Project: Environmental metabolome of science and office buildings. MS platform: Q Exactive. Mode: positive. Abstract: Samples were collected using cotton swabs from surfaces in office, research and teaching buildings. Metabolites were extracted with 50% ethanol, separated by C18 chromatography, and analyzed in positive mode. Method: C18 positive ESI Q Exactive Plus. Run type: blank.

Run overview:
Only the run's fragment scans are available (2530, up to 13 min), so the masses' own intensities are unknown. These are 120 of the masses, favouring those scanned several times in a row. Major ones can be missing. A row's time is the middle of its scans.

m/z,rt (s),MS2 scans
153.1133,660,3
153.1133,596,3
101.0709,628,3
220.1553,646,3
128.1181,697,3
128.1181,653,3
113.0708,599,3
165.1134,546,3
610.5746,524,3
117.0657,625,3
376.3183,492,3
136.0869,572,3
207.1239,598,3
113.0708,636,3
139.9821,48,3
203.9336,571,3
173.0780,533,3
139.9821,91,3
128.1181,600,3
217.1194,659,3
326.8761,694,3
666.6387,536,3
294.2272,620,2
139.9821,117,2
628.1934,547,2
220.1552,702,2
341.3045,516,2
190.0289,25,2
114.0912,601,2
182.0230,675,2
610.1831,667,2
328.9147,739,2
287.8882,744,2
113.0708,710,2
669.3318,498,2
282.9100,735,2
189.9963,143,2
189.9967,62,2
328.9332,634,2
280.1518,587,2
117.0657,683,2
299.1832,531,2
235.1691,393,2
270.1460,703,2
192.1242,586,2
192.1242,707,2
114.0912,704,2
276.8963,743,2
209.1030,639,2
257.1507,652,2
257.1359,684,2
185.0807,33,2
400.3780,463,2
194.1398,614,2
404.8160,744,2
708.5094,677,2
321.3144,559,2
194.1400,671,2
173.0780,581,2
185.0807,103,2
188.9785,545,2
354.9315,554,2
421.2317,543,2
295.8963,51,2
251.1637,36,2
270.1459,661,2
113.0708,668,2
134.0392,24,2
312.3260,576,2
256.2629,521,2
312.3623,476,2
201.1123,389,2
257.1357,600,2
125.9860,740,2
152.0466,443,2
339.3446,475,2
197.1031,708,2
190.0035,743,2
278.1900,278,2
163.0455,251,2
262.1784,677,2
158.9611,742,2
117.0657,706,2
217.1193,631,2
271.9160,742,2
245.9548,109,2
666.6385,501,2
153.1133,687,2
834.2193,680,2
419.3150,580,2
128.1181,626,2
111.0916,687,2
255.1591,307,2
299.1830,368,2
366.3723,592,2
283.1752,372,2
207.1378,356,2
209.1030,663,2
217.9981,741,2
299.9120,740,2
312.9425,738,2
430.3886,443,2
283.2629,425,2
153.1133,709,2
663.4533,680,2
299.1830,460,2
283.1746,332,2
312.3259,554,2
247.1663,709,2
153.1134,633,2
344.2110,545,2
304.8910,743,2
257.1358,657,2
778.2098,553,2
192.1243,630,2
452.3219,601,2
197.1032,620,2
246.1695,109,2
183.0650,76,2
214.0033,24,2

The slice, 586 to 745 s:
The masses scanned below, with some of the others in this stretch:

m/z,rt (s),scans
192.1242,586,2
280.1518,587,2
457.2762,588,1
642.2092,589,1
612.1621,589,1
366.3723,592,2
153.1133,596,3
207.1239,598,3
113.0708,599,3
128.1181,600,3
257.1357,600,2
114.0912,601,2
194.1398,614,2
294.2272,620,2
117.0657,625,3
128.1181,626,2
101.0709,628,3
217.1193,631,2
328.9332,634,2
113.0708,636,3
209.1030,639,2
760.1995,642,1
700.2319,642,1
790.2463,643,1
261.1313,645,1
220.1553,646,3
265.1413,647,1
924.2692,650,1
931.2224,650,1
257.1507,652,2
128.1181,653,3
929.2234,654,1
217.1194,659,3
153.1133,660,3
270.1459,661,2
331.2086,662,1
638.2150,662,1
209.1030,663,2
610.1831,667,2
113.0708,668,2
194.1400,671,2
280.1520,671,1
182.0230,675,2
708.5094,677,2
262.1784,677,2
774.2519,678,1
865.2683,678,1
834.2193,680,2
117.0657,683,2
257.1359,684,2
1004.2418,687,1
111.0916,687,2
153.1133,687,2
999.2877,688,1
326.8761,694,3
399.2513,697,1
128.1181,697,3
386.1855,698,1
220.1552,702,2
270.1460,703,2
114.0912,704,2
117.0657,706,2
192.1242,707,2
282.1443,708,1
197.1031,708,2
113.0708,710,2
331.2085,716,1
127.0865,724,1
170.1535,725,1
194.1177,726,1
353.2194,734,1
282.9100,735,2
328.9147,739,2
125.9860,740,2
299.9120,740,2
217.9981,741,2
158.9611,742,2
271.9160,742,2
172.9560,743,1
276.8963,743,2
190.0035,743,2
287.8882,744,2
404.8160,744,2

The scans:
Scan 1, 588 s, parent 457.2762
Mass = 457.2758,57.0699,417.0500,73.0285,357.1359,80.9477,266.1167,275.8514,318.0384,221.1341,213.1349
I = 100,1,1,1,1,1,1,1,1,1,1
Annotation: Tentative composition C28H41O3S+. A better scan would help confirm this.

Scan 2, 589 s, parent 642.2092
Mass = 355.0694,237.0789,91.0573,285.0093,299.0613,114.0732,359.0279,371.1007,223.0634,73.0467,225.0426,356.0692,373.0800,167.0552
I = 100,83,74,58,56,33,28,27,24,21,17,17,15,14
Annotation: Reads as siloxane background ion. (p = 0.95)

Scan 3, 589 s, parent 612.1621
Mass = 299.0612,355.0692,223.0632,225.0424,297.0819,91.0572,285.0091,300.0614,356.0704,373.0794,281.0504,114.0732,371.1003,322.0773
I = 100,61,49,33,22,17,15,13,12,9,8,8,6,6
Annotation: Reads as siloxane background ion. (p = 0.95)

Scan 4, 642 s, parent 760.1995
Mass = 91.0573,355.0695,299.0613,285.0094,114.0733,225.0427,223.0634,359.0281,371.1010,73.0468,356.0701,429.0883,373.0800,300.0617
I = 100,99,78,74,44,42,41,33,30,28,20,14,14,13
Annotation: Reads as siloxane background ion. (p = 0.95)

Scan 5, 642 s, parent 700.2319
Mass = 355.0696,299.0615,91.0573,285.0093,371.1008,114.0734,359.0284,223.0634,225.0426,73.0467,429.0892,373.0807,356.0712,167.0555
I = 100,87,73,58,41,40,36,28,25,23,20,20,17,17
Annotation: Reads as siloxane background ion. (p = 0.95)

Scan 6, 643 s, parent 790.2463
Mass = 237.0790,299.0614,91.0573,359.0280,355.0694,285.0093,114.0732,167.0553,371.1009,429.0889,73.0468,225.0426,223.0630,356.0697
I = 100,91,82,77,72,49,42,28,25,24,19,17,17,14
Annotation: Reads as siloxane background ion. (p = 0.95)

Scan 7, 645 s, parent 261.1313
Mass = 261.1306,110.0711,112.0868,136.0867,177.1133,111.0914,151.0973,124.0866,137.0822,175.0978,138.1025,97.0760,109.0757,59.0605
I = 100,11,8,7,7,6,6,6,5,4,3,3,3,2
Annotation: Fragments with one fitting formula: 151.0973 C7H11N4+, 138.1025 C7H12N3+, 137.0822 C6H9N4+, 136.0867 C7H10N3+, 124.0866 C6H10N3+, 112.0868 C5H10N3+, 111.0914 C6H11N2+, 110.0711 C5H8N3+, 109.0757 C6H9N2+, 97.0760 C5H9N2+, 59.0605 C2H7N2+. Often a marker: 110.0711 (histidine immonium); isomers are possible. No confident formula. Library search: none.

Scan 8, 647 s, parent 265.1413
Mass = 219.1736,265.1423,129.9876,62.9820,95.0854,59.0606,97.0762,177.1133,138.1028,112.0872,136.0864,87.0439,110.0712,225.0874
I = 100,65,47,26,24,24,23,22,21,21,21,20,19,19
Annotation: Fragments with one fitting formula: 138.1028 C7H12N3+, 136.0864 C7H10N3+, 112.0872 C5H10N3+, 110.0712 C5H8N3+, 97.0762 C5H9N2+, 95.0854 C7H11+, 87.0439 C4H7O2+, 59.0606 C2H7N2+. Often a marker: 110.0712 (histidine immonium); isomers are possible. No confident formula. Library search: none.

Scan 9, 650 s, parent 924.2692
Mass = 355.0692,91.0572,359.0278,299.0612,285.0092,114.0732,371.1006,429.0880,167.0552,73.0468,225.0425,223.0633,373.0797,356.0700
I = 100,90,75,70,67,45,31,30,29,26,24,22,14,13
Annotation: Reads as siloxane background ion. (p = 0.95)

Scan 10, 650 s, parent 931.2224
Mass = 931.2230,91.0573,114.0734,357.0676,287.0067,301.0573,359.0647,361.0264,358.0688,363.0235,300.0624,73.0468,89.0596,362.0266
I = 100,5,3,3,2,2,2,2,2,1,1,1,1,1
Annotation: Fragments with one fitting formula: 89.0596 C4H9O2+. Often a marker: 89.0596 (polyethylene glycol unit); isomers are possible. No confident formula. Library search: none.

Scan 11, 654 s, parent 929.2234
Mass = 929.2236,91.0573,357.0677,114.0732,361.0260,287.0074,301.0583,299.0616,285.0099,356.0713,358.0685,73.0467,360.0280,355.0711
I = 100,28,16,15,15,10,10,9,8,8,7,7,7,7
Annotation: No confident formula. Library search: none.

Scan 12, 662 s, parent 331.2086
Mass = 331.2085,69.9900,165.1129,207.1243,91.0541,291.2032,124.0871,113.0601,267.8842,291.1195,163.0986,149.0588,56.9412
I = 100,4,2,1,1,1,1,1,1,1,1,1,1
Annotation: Fragments with one fitting formula: 165.1129 C8H13N4+, 124.0871 C6H10N3+, 113.0601 C6H9O2+, 91.0541 C7H7+. Often a marker: 91.0541 (benzyl or tropylium); isomers are possible. No confident formula. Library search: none.

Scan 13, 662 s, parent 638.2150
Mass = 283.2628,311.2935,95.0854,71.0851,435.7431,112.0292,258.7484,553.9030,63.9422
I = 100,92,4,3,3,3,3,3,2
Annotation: Formula candidates: C22H40NO20+ 0.09. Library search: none.

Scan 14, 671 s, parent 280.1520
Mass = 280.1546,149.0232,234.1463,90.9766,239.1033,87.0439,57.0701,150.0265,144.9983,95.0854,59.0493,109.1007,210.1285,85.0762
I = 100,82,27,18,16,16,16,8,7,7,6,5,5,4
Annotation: Neutral losses: CH2O2 to 234.1463. Fragments with one fitting formula: 109.1007 C8H13+, 95.0854 C7H11+, 87.0439 C4H7O2+, 85.0762 C4H9N2+, 59.0493 C3H7O+, 57.0701 C4H9+. No confident formula. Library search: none.

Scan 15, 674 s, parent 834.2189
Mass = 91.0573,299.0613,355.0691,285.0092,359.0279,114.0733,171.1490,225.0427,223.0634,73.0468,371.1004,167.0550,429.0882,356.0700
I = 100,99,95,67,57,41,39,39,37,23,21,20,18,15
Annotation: Reads as siloxane background ion. (p = 0.95)

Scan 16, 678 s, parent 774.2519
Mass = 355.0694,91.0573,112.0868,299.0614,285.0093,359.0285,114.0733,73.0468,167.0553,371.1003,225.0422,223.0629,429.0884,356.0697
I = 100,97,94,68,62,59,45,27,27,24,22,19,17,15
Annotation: Reads as siloxane background ion. (p = 0.95)

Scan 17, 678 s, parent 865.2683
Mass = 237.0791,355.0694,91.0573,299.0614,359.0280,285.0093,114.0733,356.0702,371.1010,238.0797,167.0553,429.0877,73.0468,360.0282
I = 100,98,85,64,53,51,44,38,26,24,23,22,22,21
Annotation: Reads as siloxane background ion. (p = 0.95)

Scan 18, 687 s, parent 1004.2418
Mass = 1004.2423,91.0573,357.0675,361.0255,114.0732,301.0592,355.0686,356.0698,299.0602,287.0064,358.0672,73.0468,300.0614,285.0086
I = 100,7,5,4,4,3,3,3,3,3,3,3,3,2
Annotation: No confident formula. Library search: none.

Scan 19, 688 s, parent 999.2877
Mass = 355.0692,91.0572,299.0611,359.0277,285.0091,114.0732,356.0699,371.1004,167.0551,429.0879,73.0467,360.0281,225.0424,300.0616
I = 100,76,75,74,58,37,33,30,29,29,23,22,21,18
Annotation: Reads as siloxane background ion. (p = 0.95)

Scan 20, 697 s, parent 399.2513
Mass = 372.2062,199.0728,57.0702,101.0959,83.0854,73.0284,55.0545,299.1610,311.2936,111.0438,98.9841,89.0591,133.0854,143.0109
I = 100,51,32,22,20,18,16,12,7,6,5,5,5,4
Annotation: Best structure, with high confidence: Tri(butoxyethyl)phosphate, CCCCOCCOP(=O)(OCCOCCCC)OCCOCCCC (C18H39O7P, [M+H]+). (p = 0.93). Likely class: Organic phosphoric acids and derivatives.
Ranked candidates for C18H39O7P [M+H]+:
- Tri(butoxyethyl)phosphate, CCCCOCCOP(=O)(OCCOCCCC)OCCOCCCC: 93%
- other: 7%
Peak formulas, by exact mass:
- 55.0545: C4H7+
- 57.0702: C4H9+ (piece *CCCC)
- 73.0284: C3H5O2+
- 83.0854: C6H11+
- 89.0591: C4H9O2+
- 98.9841: H4O4P+
- 101.0959: C6H13O+ (piece *CCOCCCC)
- 111.0438: C6H7O2+
- 133.0854: C6H13O3+
- 143.0109: C2H8O5P+
- 199.0728: C6H16O5P+
- 299.1610: C12H28O6P+ (piece *OP(=O)(OCCOCCCC)OCCOCCCC)

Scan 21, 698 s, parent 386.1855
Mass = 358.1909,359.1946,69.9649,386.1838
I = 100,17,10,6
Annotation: Tentative composition C24H24N3O2+. A better scan would help confirm this. (p = 0.72).
Peak formulas, by exact mass:
- 358.1909: C23H24N3O+ loss of CO
- 386.1838: C24H24N3O2+ (precursor)

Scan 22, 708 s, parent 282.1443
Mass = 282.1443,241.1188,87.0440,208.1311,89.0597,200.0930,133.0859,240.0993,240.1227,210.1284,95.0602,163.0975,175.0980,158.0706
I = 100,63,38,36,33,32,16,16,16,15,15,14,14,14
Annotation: Fragments with one fitting formula: 163.0975 C8H11N4+, 133.0859 C6H13O3+, 95.0602 C5H7N2+, 89.0597 C4H9O2+, 87.0440 C4H7O2+. Often a marker: 133.0859 (polyethylene glycol unit), 89.0597 (polyethylene glycol unit); isomers are possible. No confident formula. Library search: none.

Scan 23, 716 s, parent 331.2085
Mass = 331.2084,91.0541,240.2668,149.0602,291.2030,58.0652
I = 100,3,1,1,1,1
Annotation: Fragments with one fitting formula: 91.0541 C7H7+, 58.0652 C3H8N+. Often a marker: 91.0541 (benzyl or tropylium); isomers are possible. No confident formula. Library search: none.

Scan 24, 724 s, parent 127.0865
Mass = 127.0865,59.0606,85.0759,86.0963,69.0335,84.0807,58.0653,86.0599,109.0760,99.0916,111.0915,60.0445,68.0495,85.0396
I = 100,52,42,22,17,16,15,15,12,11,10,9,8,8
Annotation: C6H11N2O+; most likely C6H10N2O as [M+H]+. No structure assigned. (p = 0.89).
Ranked candidates for C6H10N2O [M+H]+:
- 2,4-dimethyl-4,5-dihydro-1H-pyrimidin-6-one, CC1=NC(C)CC(=O)N1: 45%
- 2-methyl-1,4,5,6-tetrahydro-1,3-diazepin-7-one, CC1=NCCCC(=O)N1: 6%
- other: 49%
Peak formulas, by exact mass:
- 58.0653: C3H8N+ loss of C3H3NO
- 59.0606: C2H7N2+ loss of C4H4O
- 60.0445: C2H6NO+ loss of C4H5N
- 68.0495: C4H6N+ loss of C2H5NO
- 69.0335: C4H5O+ loss of C2H6N2
- 84.0807: C5H10N+ loss of HNCO
- 85.0396: C3H5N2O+ loss of C3H6
- 85.0759: C4H9N2+ loss of C2H2O
- 86.0599: C4H8NO+ loss of C2H3N
- 99.0916: C5H11N2+ loss of CO
- 109.0760: C6H9N2+ loss of H2O
- 127.0865: C6H11N2O+ (precursor)

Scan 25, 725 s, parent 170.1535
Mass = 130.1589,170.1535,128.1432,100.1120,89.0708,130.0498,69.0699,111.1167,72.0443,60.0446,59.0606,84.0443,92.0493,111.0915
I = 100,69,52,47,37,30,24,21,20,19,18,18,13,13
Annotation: C10H20NO+; most likely C10H19NO as [M+H]+. No structure assigned. (p = 0.76).
Peak formulas, by exact mass:
- 60.0446: C2H6NO+
- 69.0699: C5H9+
- 72.0443: C3H6NO+ loss of C7H14
- 84.0443: C4H6NO+ loss of C6H14
- 100.1120: C6H14N+ loss of C4H6O
- 111.1167: C8H15+ loss of C2H5NO
- 128.1432: C8H18N+ loss of C2H2O
- 170.1535: C10H20NO+ (precursor)

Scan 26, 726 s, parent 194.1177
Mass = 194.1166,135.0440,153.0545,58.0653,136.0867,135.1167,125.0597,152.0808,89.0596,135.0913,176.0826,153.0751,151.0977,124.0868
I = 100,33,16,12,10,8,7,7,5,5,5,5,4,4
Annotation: C11H16NO2+; most likely C11H15NO2 as [M+H]+. No structure assigned. (p = 0.84).
Peak formulas, by exact mass:
- 58.0653: C3H8N+
- 125.0597: C7H9O2+ loss of C4H7N
- 135.0440: C8H7O2+ loss of C3H9N
- 135.1167: C10H15+ loss of CHNO2
- 176.0826: C11H12O2+•
- 194.1166: C11H16NO2+ (precursor)

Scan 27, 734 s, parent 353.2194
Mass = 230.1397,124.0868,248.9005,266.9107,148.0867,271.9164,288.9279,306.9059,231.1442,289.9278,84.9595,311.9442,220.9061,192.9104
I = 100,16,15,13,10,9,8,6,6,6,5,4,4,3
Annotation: Tentative composition C18H25N8+. This ion alone may not settle the call. (p = 0.79).
Peak formulas, by exact mass:
- 124.0868: C6H10N3+
- 148.0867: C8H10N3+
- 230.1397: C12H16N5+

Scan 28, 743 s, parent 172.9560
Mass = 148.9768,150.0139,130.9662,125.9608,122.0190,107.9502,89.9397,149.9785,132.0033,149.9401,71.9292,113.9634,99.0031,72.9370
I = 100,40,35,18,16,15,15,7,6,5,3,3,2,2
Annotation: Reads as inorganic or metal-containing ion. (p = 0.80)

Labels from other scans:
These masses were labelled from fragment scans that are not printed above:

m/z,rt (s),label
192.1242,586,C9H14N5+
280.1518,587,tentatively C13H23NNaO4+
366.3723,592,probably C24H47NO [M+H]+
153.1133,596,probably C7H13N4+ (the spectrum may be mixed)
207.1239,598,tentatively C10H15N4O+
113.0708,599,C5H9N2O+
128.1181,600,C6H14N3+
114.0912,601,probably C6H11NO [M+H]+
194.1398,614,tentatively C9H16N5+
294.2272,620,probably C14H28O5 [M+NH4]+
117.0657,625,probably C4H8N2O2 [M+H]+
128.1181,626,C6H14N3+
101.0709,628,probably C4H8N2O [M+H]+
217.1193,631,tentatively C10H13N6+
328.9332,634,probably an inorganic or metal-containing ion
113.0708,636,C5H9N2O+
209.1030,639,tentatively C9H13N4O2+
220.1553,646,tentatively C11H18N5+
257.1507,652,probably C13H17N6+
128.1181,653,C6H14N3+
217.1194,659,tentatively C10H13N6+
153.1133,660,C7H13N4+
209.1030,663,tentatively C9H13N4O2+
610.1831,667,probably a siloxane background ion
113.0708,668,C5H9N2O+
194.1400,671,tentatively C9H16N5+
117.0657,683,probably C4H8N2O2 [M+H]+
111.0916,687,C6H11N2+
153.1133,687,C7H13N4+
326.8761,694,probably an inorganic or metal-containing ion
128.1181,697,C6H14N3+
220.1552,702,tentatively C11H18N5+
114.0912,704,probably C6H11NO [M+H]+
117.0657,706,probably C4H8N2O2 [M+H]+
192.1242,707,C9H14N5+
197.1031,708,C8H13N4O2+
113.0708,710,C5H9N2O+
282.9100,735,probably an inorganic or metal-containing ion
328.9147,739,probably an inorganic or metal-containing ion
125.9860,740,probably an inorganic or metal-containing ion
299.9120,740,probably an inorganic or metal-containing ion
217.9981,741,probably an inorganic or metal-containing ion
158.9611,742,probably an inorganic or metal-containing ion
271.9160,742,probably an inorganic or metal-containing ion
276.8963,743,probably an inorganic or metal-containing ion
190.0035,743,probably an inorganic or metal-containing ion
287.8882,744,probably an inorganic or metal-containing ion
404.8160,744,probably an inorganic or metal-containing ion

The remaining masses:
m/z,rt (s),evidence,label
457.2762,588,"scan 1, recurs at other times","tentatively C28H41O3S+ (perhaps background, or a peak's tail)"
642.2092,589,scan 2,probably a siloxane background ion
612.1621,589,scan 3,probably a siloxane background ion
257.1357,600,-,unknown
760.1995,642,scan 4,probably a siloxane background ion
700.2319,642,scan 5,probably a siloxane background ion
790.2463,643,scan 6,probably a siloxane background ion
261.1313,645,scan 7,unknown
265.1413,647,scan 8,unknown
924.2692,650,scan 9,probably a siloxane background ion
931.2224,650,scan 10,unknown
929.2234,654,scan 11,unknown
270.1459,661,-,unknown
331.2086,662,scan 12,unknown
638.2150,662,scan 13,unknown
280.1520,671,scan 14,unknown
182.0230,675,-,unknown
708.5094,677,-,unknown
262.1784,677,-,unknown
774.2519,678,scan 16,probably a siloxane background ion
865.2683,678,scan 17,probably a siloxane background ion
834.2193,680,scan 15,probably a siloxane background ion
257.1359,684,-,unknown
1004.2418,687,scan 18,unknown
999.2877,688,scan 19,probably a siloxane background ion
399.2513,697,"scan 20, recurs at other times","Tri(butoxyethyl)phosphate, C18H39O7P [M+H]+, usually a lab contaminant (perhaps background, or a peak's tail)"
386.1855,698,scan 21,tentatively C24H24N3O2+
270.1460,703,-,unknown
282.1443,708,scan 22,unknown
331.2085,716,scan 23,unknown
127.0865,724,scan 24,probably C6H10N2O [M+H]+
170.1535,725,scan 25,probably C10H19NO [M+H]+
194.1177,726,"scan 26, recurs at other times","probably C11H15NO2 [M+H]+ (perhaps background, or a peak's tail)"
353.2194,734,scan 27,tentatively C18H25N8+
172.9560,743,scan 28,probably an inorganic or metal-containing ion